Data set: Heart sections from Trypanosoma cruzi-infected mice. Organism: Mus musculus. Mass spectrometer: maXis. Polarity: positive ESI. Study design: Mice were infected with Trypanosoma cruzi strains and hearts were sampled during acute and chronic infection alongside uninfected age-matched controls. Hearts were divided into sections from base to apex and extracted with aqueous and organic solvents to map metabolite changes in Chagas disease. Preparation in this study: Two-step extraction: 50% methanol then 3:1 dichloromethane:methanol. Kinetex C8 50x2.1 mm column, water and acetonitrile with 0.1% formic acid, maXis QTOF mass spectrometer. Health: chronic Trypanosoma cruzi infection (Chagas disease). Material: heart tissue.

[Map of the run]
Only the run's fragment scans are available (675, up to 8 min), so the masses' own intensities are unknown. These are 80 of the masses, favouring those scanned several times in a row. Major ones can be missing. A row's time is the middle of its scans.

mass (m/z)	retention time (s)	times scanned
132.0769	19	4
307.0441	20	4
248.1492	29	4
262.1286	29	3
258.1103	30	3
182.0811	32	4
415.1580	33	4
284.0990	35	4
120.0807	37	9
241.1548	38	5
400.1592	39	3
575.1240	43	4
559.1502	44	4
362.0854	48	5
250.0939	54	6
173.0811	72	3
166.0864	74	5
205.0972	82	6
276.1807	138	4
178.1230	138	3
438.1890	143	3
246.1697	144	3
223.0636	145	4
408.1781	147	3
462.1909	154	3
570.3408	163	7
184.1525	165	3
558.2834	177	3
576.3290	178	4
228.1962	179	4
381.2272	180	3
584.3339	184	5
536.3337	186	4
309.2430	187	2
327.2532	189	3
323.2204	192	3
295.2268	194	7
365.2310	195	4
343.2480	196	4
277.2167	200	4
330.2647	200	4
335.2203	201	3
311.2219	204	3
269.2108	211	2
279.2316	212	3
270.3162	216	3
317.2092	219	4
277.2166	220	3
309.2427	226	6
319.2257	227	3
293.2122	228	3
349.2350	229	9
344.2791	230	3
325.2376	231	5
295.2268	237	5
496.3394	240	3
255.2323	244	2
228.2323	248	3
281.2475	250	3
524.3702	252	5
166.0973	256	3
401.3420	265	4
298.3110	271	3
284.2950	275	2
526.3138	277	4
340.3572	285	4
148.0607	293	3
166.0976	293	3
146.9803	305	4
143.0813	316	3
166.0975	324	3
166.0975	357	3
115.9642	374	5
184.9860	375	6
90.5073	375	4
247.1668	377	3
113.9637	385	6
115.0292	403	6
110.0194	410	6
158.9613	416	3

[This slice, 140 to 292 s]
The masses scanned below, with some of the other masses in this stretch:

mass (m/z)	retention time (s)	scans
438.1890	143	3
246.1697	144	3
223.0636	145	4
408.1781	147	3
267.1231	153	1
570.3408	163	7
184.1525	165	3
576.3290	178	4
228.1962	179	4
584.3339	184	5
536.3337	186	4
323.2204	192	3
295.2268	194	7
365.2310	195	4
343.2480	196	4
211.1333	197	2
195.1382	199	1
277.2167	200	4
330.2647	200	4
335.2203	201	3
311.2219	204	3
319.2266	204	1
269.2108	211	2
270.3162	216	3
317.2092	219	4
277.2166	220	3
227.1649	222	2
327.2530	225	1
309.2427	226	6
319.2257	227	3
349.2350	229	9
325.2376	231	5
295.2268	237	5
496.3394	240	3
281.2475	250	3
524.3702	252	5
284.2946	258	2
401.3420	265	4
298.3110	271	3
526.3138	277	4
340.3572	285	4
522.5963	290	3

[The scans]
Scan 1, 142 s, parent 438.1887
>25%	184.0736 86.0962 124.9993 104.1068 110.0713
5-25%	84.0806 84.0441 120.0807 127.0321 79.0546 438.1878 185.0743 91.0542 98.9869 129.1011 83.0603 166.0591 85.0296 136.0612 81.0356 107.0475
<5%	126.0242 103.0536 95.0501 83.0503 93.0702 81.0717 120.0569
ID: A weak lead: LPC 10:3;O2, C18H32NO9P, [M+H]+.
Peak formulas, by exact mass:
  438.1878 C18H33NO9P+ (precursor)
  136.0612 C4H10NO4+
  124.9993 C2H6O4P+
  120.0807 C8H10N+
  107.0475 C7H7O+
  104.1068 C5H14NO+
  103.0536 C8H7+
  95.0501 C6H7O+
  93.0702 C7H9+
  91.0542 C7H7+
  86.0962 C5H12N+
  85.0296 C4H5O2+
  84.0806 C5H10N+
  84.0441 C4H6NO+
  83.0503 C5H7O+
  81.0717 C6H9+
  79.0546 C6H7+

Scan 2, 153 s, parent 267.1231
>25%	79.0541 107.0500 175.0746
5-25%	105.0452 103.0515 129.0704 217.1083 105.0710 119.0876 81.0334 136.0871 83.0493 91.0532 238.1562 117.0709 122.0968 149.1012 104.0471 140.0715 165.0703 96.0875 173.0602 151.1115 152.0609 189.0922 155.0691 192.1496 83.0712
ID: Ion formula probably C14H19O5+.
Peak formulas, by exact mass:
  217.1083 C10H17O5+ (loss of C4H2)
  189.0922 C12H13O2+ (loss of C2H6O3)
  175.0746 C11H11O2+ (loss of C3H8O3)
  173.0602 C11H9O2+
  165.0703 C13H9+
  155.0691 C8H11O3+
  151.1115 C10H15O+
  129.0704 C10H9+
  117.0709 C9H9+
  107.0500 C7H7O+
  105.0710 C8H9+
  91.0532 C7H7+
  83.0493 C5H7O+
  81.0334 C5H5O+
  79.0541 C6H7+
Candidates for C14H18O5 [M+H]+, with the chance of each:
  C=C1C(=O)CC2CC(C(=O)OC)(C(=O)OC)CCC12, p=4%
  COC(=O)C1(C(=O)OC)CC2CC(=O)C=C(C)C2C1, p=4%
  CC=C1C(=O)CC2CC(C(=O)OC)(C(=O)OC)CC12, p=3%
  not listed, p=89%

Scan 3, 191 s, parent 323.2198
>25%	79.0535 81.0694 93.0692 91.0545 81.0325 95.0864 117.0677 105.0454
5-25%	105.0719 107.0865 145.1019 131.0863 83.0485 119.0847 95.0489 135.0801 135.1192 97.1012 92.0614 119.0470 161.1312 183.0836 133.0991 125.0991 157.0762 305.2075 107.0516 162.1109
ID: The ion is C19H31O4+.
Peak formulas, by exact mass:
  305.2075 C19H29O3+ (loss of H2O)
  161.1312 C12H17+
  145.1019 C11H13+
  135.0801 C9H11O+
  131.0863 C10H11+
  119.0847 C9H11+
  107.0865 C8H11+
  97.1012 C7H13+
  95.0864 C7H11+
  95.0489 C6H7O+
  93.0692 C7H9+
  91.0545 C7H7+
  83.0485 C5H7O+
  81.0694 C6H9+
  81.0325 C5H5O+
  79.0535 C6H7+

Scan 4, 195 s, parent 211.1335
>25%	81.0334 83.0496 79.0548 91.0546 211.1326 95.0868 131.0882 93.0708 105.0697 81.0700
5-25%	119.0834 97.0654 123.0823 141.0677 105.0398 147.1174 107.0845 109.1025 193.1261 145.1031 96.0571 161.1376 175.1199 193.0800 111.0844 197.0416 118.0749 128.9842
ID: The ion is C12H19O3+.
Peak formulas, by exact mass:
  211.1326 C12H19O3+ (precursor)
  147.1174 C11H15+ (loss of CH2O2 + H2O)
  123.0823 C8H11O+ (loss of C4H8O2)
  109.1025 C8H13+
  107.0845 C8H11+
  105.0697 C8H9+
  97.0654 C6H9O+
  95.0868 C7H11+
  93.0708 C7H9+
  91.0546 C7H7+
  83.0496 C5H7O+
  81.0700 C6H9+
  81.0334 C5H5O+
  79.0548 C6H7+
Candidates for C12H18O3 [M+H]+, with the chance of each:
  2-furan-octanoic acid, O=C(O)CCCCCCCc1ccco1, p=21%
  Jasmonic acid, CCC=CCC1C(=O)CCC1CC(=O)O, p=6%
  not listed, p=73%

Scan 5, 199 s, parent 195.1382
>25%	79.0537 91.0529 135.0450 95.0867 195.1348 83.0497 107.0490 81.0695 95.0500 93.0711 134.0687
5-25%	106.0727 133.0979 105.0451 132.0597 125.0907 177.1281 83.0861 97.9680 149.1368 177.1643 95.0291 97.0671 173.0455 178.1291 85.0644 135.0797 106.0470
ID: The ion is C12H19O2+.
Peak formulas, by exact mass:
  177.1281 C12H17O+ (loss of H2O)
  135.0797 C9H11O+ (loss of C3H8O)
  107.0490 C7H7O+ (loss of C5H12O)
  95.0867 C7H11+
  95.0500 C6H7O+
  93.0711 C7H9+
  91.0529 C7H7+
  85.0644 C5H9O+
  83.0861 C6H11+
  83.0497 C5H7O+
  81.0695 C6H9+
  79.0537 C6H7+
Candidates for C12H18O2 [M+H]+, with the chance of each:
  Sedanolide, CCCCC1OC(=O)C2=CCCCC21, p=13%
  6-Heptyl-2H-pyran-2-one, CCCCCCCc1cccc(=O)o1, p=13%
  not listed, p=74%

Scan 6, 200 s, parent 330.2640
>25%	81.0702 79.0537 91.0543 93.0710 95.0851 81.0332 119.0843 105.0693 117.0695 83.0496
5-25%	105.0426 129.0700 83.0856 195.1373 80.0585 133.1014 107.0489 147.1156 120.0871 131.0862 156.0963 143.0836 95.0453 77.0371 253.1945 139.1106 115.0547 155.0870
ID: The ion is C18H36NO4+.
Peak formulas, by exact mass:
  155.0870 C12H11+
  147.1156 C11H15+
  143.0836 C11H11+
  139.1106 C9H15O+
  133.1014 C10H13+
  131.0862 C10H11+
  129.0700 C10H9+
  119.0843 C9H11+
  117.0695 C9H9+
  115.0547 C9H7+
  107.0489 C7H7O+
  105.0693 C8H9+
  95.0851 C7H11+
  93.0710 C7H9+
  91.0543 C7H7+
  83.0856 C6H11+
  83.0496 C5H7O+
  81.0702 C6H9+
  81.0332 C5H5O+
  79.0537 C6H7+
  77.0371 C6H5+

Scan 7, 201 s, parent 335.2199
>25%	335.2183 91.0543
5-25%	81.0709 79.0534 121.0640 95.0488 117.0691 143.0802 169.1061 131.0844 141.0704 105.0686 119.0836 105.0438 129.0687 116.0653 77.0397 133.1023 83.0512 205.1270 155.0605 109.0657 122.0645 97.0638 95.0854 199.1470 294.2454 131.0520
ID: Likely formula C20H30O4 ([M+H]+, ion C20H31O4+).
Peak formulas, by exact mass:
  335.2183 C20H31O4+ (precursor)
  199.1470 C15H19+
  141.0704 C11H9+
  133.1023 C10H13+
  131.0844 C10H11+
  129.0687 C10H9+
  121.0640 C8H9O+
  117.0691 C9H9+
  109.0657 C7H9O+
  105.0686 C8H9+
  97.0638 C6H9O+
  95.0854 C7H11+
  95.0488 C6H7O+
  91.0543 C7H7+
  81.0709 C6H9+
  79.0534 C6H7+
  77.0397 C6H5+
Candidates for C20H32O5 [M+H-H2O]+, with the chance of each:
  15-keto Prostaglandin E1, CCCCCC(=O)C=CC1C(O)CC(=O)C1CCCCCCC(=O)O, p=18%
  not listed, p=82%

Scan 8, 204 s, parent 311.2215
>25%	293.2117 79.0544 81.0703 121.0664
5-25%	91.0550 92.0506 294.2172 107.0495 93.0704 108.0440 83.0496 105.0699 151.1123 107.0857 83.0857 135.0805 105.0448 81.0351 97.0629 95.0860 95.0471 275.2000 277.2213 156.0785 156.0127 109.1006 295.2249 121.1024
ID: The ion is C18H31O4+.
Peak formulas, by exact mass:
  293.2117 C18H29O3+ (loss of H2O)
  275.2000 C18H27O2+ (loss of 2 H2O)
  151.1123 C10H15O+
  135.0805 C9H11O+
  121.1024 C9H13+
  121.0664 C8H9O+
  109.1006 C8H13+
  107.0857 C8H11+
  107.0495 C7H7O+
  105.0699 C8H9+
  95.0860 C7H11+
  93.0704 C7H9+
  91.0550 C7H7+
  83.0857 C6H11+
  83.0496 C5H7O+
  81.0703 C6H9+
  81.0351 C5H5O+
  79.0544 C6H7+

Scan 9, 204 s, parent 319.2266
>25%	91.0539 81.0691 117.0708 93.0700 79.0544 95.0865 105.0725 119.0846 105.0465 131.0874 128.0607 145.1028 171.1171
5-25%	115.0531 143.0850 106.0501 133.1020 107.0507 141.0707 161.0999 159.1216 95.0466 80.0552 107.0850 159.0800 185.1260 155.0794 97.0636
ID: The ion is C20H31O3+.
Peak formulas, by exact mass:
  171.1171 C13H15+
  159.0800 C11H11O+
  145.1028 C11H13+
  143.0850 C11H11+
  141.0707 C11H9+
  133.1020 C10H13+
  131.0874 C10H11+
  119.0846 C9H11+
  117.0708 C9H9+
  115.0531 C9H7+
  107.0850 C8H11+
  107.0507 C7H7O+
  97.0636 C6H9O+
  95.0865 C7H11+
  93.0700 C7H9+
  91.0539 C7H7+
  81.0691 C6H9+
  79.0544 C6H7+

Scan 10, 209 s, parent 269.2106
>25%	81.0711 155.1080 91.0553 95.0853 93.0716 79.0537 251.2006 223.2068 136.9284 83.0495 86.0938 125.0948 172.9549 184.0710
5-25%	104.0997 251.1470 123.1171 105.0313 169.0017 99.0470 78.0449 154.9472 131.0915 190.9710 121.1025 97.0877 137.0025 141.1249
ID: Ion formula probably C16H29O3+.
Peak formulas, by exact mass:
  251.2006 C16H27O2+ (loss of H2O)
  223.2068 C15H27O+ (loss of CH2O2)
  155.1080 C9H15O2+
  125.0948 C8H13O+
  123.1171 C9H15+
  121.1025 C9H13+
  95.0853 C7H11+
  93.0716 C7H9+
  91.0553 C7H7+
  83.0495 C5H7O+
  81.0711 C6H9+
  79.0537 C6H7+

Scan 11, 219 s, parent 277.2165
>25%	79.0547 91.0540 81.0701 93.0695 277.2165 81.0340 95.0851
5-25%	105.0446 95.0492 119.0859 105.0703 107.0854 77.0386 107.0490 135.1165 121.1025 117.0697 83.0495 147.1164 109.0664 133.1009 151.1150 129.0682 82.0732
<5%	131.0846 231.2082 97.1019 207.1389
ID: The ion is C18H29O2+.
Peak formulas, by exact mass:
  277.2165 C18H29O2+ (precursor)
  231.2082 C17H27+ (loss of CH2O2)
  207.1389 C13H19O2+ (loss of C5H10)
  147.1164 C11H15+
  135.1165 C10H15+
  133.1009 C10H13+
  131.0846 C10H11+
  129.0682 C10H9+
  121.1025 C9H13+
  119.0859 C9H11+
  117.0697 C9H9+
  109.0664 C7H9O+
  107.0854 C8H11+
  107.0490 C7H7O+
  105.0703 C8H9+
  97.1019 C7H13+
  95.0851 C7H11+
  95.0492 C6H7O+
  93.0695 C7H9+
  91.0540 C7H7+
  83.0495 C5H7O+
  81.0701 C6H9+
  81.0340 C5H5O+
  79.0547 C6H7+
  77.0386 C6H5+

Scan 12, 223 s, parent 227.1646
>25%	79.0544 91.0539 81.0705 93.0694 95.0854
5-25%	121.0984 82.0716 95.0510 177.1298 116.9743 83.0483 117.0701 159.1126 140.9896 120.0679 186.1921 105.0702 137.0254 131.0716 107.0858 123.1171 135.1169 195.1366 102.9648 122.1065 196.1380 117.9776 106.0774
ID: The ion is C13H23O3+.
Peak formulas, by exact mass:
  195.1366 C12H19O2+ (loss of CH4O)
  135.1169 C10H15+ (loss of C3H8O3)
  131.0716 C6H11O3+ (loss of C7H12)
  123.1171 C9H15+
  117.0701 C9H9+
  107.0858 C8H11+
  105.0702 C8H9+
  95.0854 C7H11+
  95.0510 C6H7O+
  93.0694 C7H9+
  91.0539 C7H7+
  83.0483 C5H7O+
  81.0705 C6H9+
  79.0544 C6H7+

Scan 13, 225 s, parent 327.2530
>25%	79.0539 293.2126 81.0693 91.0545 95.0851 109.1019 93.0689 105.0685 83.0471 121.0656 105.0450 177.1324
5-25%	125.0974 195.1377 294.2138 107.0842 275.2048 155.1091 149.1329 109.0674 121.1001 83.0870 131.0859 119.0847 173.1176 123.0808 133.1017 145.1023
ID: The ion is C19H35O4+.
Peak formulas, by exact mass:
  293.2126 C18H29O3+
  195.1377 C12H19O2+
  173.1176 C9H17O3+
  149.1329 C11H17+
  145.1023 C11H13+
  133.1017 C10H13+
  131.0859 C10H11+
  125.0974 C8H13O+
  123.0808 C8H11O+
  121.1001 C9H13+
  121.0656 C8H9O+
  119.0847 C9H11+
  109.1019 C8H13+
  107.0842 C8H11+
  105.0685 C8H9+
  95.0851 C7H11+
  93.0689 C7H9+
  91.0545 C7H7+
  83.0870 C6H11+
  81.0693 C6H9+
  79.0539 C6H7+

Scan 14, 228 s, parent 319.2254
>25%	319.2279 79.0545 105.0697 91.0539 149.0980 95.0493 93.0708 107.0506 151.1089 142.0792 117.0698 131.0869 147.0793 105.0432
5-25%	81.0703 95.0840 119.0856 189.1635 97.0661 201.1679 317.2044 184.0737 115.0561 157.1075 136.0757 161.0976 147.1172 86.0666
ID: The ion is C20H31O3+.
Peak formulas, by exact mass:
  319.2279 C20H31O3+ (precursor)
  189.1635 C14H21+
  161.0976 C11H13O+
  147.1172 C11H15+
  147.0793 C10H11O+
  131.0869 C10H11+
  119.0856 C9H11+
  117.0698 C9H9+
  115.0561 C9H7+
  107.0506 C7H7O+
  105.0697 C8H9+
  97.0661 C6H9O+
  95.0840 C7H11+
  95.0493 C6H7O+
  93.0708 C7H9+
  91.0539 C7H7+
  81.0703 C6H9+
  79.0545 C6H7+

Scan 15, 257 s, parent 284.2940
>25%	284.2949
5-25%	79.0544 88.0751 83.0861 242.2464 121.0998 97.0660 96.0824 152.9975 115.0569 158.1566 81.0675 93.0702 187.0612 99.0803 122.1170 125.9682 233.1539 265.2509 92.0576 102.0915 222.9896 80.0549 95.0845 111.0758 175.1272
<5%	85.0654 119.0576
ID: Ion formula probably C18H38NO+.
Peak formulas, by exact mass:
  284.2949 C18H38NO+ (precursor)
  242.2464 C15H32NO+ (loss of C3H6)
  121.0998 C9H13+
  102.0915 C5H12NO+
  99.0803 C6H11O+
  97.0660 C6H9O+
  96.0824 C6H10N+
  95.0845 C7H11+
  93.0702 C7H9+
  88.0751 C4H10NO+
  85.0654 C5H9O+
  83.0861 C6H11+
  79.0544 C6H7+

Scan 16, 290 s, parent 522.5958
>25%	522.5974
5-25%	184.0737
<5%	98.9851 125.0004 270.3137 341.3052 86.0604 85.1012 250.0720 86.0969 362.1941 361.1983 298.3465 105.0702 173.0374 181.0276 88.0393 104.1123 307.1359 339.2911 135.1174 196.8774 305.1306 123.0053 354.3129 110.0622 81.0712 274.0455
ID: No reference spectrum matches. No formula scored well. By mass alone: 135.1174 C10H15+, 88.0393 C3H6NO2+, 86.0969 C5H12N+, 86.0604 C4H8NO+, 85.1012 C6H13+, 81.0712 C6H9+.

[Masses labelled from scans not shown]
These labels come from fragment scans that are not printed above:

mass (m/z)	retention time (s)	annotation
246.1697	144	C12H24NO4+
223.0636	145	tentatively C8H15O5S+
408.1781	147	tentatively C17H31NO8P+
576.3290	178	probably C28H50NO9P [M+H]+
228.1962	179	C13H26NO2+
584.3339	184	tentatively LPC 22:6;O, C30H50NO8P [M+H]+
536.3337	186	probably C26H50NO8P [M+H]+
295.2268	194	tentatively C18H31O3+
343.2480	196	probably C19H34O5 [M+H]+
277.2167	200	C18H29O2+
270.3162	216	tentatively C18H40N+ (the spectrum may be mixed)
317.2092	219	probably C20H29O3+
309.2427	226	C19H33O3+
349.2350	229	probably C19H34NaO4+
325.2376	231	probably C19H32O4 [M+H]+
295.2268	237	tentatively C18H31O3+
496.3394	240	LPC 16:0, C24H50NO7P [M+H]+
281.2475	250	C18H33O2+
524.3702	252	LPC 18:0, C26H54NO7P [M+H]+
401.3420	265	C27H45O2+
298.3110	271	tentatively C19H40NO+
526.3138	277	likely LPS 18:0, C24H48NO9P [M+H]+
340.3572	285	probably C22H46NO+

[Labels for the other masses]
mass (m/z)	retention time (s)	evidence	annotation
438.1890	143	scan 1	tentatively LPC 10:3;O2, C18H32NO9P [M+H]+
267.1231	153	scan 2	tentatively C14H19O5+
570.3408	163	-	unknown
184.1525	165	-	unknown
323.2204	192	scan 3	C19H31O4+
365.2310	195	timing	probably [M+Na]+ of the molecule that gives 343.2480 (C19H34O5)
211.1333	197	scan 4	C12H19O3+
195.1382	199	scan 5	C12H19O2+
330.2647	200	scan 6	C18H36NO4+
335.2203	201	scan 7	probably C20H30O4 [M+H]+
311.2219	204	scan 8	C18H31O4+
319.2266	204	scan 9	C20H31O3+
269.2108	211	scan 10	tentatively C16H29O3+
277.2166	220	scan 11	C18H29O2+
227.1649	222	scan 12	C13H23O3+
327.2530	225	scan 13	C19H35O4+
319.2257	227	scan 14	C20H31O3+
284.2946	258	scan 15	tentatively C18H38NO+
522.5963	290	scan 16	unknown

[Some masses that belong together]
- At 196 s, 2 masses probably come from one molecule, C19H34O5: 343.2480 [M+H]+ and 365.2310 [M+Na]+.